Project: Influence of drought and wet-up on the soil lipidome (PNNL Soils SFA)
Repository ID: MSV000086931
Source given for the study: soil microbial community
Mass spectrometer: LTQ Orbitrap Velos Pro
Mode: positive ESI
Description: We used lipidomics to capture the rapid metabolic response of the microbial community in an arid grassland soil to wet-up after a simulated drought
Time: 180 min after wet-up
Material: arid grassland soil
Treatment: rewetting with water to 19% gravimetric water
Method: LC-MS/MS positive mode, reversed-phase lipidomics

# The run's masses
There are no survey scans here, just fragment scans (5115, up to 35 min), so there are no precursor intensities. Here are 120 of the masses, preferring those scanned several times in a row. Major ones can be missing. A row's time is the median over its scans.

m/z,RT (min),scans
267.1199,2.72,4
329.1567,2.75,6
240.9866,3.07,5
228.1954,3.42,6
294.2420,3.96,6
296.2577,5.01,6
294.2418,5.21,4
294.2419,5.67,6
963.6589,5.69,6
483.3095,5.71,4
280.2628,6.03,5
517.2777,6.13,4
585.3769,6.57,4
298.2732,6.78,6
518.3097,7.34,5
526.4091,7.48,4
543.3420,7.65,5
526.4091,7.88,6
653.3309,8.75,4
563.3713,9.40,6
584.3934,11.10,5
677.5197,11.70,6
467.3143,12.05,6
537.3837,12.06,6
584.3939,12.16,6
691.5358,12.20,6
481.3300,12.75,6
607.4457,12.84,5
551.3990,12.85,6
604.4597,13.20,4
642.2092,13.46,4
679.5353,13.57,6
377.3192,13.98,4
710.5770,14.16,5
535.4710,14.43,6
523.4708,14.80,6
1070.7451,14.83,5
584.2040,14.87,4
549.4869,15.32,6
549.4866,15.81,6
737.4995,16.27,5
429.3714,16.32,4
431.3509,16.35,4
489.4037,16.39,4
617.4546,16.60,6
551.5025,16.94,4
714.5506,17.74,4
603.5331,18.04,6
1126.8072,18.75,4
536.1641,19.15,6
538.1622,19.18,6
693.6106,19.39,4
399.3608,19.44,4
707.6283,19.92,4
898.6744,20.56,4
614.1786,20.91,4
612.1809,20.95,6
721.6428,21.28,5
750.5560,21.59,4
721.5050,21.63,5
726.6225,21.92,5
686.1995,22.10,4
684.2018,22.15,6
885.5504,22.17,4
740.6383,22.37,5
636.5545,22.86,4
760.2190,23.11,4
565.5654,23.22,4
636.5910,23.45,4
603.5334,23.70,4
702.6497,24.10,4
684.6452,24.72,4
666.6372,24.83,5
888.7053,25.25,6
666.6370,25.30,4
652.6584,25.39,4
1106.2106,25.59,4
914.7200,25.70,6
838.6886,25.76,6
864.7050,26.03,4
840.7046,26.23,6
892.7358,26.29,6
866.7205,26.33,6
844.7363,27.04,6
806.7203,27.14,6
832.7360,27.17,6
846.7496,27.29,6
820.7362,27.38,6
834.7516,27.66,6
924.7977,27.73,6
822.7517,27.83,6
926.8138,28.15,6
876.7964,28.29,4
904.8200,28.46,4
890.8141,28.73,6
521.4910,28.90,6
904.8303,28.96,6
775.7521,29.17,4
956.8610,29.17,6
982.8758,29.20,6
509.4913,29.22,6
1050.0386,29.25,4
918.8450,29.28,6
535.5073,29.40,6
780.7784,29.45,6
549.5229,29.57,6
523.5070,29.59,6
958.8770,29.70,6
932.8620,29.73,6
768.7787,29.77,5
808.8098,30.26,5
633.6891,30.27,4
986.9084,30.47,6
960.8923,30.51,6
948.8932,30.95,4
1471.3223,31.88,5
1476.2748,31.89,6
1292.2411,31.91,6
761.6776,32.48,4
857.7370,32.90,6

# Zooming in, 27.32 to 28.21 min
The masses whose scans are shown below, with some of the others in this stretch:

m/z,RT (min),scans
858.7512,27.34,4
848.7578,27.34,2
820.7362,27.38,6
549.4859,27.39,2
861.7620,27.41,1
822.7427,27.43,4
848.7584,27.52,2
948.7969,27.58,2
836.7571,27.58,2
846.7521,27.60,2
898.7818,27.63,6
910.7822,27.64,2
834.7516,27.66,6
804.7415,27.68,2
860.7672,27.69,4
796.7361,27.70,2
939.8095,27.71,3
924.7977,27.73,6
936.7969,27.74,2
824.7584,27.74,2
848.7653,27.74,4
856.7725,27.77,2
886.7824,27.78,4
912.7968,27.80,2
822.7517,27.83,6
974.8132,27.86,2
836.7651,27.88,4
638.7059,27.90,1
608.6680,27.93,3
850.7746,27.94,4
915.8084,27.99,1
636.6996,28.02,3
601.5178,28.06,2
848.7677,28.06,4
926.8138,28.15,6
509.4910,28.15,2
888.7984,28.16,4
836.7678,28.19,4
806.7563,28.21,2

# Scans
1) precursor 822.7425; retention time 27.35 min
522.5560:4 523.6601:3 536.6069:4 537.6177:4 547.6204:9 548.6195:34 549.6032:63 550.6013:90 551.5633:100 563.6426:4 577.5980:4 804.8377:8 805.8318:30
Ion formula C51H98NO6+; adduct and structure open. Class: Glycerolipids. What was isolated is the M+2 isotope of that ion.

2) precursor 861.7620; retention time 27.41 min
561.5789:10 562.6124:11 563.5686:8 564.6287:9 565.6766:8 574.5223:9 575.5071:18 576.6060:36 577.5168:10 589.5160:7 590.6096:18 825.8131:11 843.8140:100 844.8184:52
Ion formula probably C53H101N2O6+. Another ion of the same compound would help confirm this.

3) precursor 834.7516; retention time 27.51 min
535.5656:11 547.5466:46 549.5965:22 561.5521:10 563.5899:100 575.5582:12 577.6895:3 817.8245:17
Ion formula probably C52H100NO6+.

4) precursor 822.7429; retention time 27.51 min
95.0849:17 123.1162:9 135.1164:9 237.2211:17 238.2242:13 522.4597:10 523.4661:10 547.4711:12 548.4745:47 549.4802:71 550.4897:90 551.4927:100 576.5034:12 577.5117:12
Ion formula probably C51H98NO6+. What was isolated is the M+2 isotope of that ion.

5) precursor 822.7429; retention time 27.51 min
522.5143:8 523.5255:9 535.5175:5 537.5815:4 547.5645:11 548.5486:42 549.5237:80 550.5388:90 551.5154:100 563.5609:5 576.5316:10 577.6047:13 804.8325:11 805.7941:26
Ion formula probably C51H98NO6+. What was isolated is the M+2 isotope of that ion.

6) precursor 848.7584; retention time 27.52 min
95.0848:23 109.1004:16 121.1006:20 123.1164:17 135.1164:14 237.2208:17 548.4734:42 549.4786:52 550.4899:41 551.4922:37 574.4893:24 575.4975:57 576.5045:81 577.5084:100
Ion formula probably C53H100NO6+. What was isolated is the M+2 isotope of that ion.

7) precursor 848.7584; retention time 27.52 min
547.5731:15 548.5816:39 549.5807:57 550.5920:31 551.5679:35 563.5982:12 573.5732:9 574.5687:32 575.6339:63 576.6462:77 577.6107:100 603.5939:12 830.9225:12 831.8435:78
Ion formula C53H100NO6+; adduct and structure open. What was isolated is the M+2 isotope of that ion.

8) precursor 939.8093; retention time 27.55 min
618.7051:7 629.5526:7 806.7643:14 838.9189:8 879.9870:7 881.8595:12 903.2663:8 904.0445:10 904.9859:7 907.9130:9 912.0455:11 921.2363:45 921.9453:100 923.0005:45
Ion formula probably C59H107N2O6+. Another ion of the same compound would help confirm this.

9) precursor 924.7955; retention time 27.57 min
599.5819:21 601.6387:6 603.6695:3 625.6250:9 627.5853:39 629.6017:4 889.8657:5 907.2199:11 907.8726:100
Ion formula C59H106NO6+; adduct and structure open. A better scan would help confirm this. Some main peaks are unassigned, so the spectrum may be mixed.

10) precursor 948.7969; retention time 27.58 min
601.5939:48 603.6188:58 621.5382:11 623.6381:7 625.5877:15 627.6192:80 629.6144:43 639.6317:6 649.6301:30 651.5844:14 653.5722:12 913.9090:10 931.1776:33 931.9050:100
Ion formula probably C61H106NO6+.

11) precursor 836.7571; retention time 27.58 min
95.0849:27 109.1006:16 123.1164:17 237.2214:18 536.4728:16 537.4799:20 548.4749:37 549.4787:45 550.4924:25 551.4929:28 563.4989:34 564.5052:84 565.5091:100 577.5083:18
Ion formula C52H100NO6+; adduct and structure open. What was isolated is the M+2 isotope of that ion.

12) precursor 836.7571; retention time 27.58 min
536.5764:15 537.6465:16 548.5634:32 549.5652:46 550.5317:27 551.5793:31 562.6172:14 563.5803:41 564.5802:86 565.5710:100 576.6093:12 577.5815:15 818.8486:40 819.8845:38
Ion formula probably C52H100NO6+. What was isolated is the M+2 isotope of that ion.

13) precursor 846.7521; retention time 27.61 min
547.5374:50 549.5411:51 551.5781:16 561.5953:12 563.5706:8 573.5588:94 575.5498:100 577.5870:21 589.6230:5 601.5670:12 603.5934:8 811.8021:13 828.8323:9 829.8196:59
Ion formula probably C53H100NO6+.

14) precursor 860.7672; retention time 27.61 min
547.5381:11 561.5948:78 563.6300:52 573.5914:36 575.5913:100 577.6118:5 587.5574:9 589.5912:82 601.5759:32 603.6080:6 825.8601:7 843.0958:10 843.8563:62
Ion formula probably C54H102NO6+. A better scan would help confirm this.

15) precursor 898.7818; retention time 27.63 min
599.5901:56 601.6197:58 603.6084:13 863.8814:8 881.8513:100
Ion formula C57H104NO6+; adduct and structure open. A better scan would help confirm this.

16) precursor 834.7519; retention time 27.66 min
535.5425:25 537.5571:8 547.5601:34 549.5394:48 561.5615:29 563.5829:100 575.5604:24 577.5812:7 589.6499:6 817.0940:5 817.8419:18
Ion formula probably C52H100NO6+.

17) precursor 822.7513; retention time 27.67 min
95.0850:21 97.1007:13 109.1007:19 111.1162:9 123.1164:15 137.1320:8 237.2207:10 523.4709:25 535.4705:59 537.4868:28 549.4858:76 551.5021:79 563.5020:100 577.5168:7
[M+NH4]+ of TG 48:1, C51H96O6 (rule-based lipid annotation). Only the total of carbons and double bonds is known.
Peaks:
95.0850 C7H11+
97.1007 C7H13+
109.1007 C8H13+
111.1162 C8H15+
123.1164 C9H15+
137.1320 C10H17+
237.2207 C16H29O+
523.4709 C33H63O4+
535.4705 C34H63O4+
537.4868 C34H65O4+
549.4858 C35H65O4+
551.5021 C35H67O4+
563.5020 C36H67O4+
577.5168 C37H69O4+

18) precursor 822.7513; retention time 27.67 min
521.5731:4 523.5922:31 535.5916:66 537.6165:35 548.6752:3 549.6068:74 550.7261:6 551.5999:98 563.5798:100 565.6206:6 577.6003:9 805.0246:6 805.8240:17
Ion formula probably C51H100NO6+. A better scan would help confirm this.

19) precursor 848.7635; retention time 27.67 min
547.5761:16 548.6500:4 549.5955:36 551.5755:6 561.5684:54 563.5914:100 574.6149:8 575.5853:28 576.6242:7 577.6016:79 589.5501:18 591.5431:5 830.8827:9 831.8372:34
Ion formula C53H102NO6+; adduct and structure open. A better scan would help confirm this.

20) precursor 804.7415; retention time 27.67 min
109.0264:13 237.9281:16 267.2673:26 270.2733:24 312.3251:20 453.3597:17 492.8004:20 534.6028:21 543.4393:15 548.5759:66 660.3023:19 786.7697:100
Ion formula C51H98NO5+; adduct and structure open. Another ion of the same compound would help confirm this.

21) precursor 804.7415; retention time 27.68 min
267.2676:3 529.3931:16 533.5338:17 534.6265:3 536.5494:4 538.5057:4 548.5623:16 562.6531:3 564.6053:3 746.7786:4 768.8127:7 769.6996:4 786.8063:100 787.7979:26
Ion formula probably C51H98NO5+. Another ion of the same compound would help confirm this.

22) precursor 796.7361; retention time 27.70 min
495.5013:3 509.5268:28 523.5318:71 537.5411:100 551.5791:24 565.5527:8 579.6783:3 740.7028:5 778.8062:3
Ion formula C49H98NO6+; adduct and structure open.

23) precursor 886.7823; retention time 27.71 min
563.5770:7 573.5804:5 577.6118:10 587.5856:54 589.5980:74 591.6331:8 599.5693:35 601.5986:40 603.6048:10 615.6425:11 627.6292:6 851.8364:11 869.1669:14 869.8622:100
Ion formula probably C56H104NO6+.

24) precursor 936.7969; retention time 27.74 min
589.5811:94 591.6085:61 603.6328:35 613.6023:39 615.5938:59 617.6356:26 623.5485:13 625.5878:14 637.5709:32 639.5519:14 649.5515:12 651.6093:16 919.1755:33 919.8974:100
Ion formula probably C60H106NO6+.

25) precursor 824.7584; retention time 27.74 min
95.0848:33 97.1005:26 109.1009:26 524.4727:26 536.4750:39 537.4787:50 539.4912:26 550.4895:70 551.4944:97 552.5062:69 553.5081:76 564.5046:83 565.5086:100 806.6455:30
Ion formula C51H100NO6+; adduct and structure open. What was isolated is the M+2 isotope of that ion.

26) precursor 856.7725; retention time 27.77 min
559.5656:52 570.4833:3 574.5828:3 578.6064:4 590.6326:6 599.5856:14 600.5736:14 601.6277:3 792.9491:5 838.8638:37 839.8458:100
Ion formula probably C55H102NO5+. A better scan would help confirm this.

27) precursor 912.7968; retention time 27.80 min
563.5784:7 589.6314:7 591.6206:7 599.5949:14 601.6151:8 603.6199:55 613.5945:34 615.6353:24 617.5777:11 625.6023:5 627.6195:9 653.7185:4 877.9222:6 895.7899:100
Ion formula probably C58H106NO6+. A better scan would help confirm this.

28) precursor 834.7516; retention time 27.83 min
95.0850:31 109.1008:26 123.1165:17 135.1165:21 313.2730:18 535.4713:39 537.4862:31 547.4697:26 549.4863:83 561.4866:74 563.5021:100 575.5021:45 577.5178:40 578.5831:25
Ion formula C52H100NO6+; adduct and structure open. Class: Glycerolipids.
Peaks:
95.0850 C7H11+
109.1008 C8H13+
123.1165 C9H15+
135.1165 C10H15+
313.2730 C19H37O3+
535.4713 C34H63O4+
537.4862 C34H65O4+
547.4697 C35H63O4+
549.4863 C35H65O4+
561.4866 C36H65O4+
563.5021 C36H67O4+
575.5021 C37H67O4+
577.5178 C37H69O4+
578.5831 C38H76NO2+

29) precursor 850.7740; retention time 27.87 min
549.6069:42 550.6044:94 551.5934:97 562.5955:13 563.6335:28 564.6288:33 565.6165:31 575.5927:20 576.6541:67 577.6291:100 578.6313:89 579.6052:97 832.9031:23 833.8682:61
Ion formula probably C53H102NO6+. What was isolated is the M+2 isotope of that ion.

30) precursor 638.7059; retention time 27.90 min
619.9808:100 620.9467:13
Likely inorganic or metal-containing ion. A better scan would help confirm this.

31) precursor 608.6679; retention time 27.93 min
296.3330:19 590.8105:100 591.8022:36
Ion formula probably C41H86NO+.

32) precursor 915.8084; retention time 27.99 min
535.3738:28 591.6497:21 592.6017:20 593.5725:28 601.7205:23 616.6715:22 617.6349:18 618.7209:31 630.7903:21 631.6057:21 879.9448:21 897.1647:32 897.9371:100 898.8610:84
Ion formula probably C57H107N2O6+. Another ion of the same compound would help confirm this.

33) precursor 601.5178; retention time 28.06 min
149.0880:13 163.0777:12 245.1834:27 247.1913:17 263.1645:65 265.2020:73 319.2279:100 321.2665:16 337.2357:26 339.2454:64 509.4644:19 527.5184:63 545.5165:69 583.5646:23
Ion formula probably C39H69O4+.

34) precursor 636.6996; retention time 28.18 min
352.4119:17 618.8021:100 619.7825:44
Likely inorganic or metal-containing ion. A better scan would help confirm this.

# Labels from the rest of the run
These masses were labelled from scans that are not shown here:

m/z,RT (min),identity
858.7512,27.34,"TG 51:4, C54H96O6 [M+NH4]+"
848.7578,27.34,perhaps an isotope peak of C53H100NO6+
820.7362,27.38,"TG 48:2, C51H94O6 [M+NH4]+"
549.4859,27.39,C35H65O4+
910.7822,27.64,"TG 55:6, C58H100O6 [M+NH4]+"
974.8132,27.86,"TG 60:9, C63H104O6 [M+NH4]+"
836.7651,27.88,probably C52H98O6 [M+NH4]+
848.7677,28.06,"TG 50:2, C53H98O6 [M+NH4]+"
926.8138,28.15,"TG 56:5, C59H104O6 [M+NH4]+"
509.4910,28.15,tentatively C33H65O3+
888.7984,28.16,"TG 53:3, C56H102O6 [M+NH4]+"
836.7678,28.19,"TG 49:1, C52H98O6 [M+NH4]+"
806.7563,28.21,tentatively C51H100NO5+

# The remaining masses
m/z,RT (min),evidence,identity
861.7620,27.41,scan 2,tentatively C53H101N2O6+
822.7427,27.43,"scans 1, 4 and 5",perhaps an isotope peak of C51H98NO6+
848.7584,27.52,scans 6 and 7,perhaps an isotope peak of C53H100NO6+
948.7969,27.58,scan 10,tentatively C61H106NO6+
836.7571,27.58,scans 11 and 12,perhaps an isotope peak of C52H100NO6+
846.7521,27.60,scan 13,tentatively C53H100NO6+
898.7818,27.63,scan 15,probably C57H104NO6+
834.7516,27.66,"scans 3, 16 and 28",tentatively C52H100NO6+
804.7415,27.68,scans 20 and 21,probably C51H98NO5+
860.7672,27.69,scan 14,tentatively C54H102NO6+
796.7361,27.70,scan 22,probably C49H98NO6+
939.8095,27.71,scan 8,tentatively C59H107N2O6+
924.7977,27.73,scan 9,probably C59H106NO6+ (the spectrum may be mixed)
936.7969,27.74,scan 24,tentatively C60H106NO6+
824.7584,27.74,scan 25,perhaps an isotope peak of C51H100NO6+
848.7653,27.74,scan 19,probably C53H102NO6+
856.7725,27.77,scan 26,tentatively C55H102NO5+
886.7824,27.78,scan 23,tentatively C56H104NO6+
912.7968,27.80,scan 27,tentatively C58H106NO6+
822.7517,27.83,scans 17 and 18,"TG 48:1, C51H96O6 [M+NH4]+"
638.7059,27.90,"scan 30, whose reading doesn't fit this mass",not assigned
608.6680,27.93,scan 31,tentatively C41H86NO+
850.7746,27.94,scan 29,perhaps an isotope peak of C53H102NO6+
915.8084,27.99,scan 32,tentatively C57H107N2O6+
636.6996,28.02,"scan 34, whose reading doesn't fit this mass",not assigned
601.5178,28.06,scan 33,tentatively C39H69O4+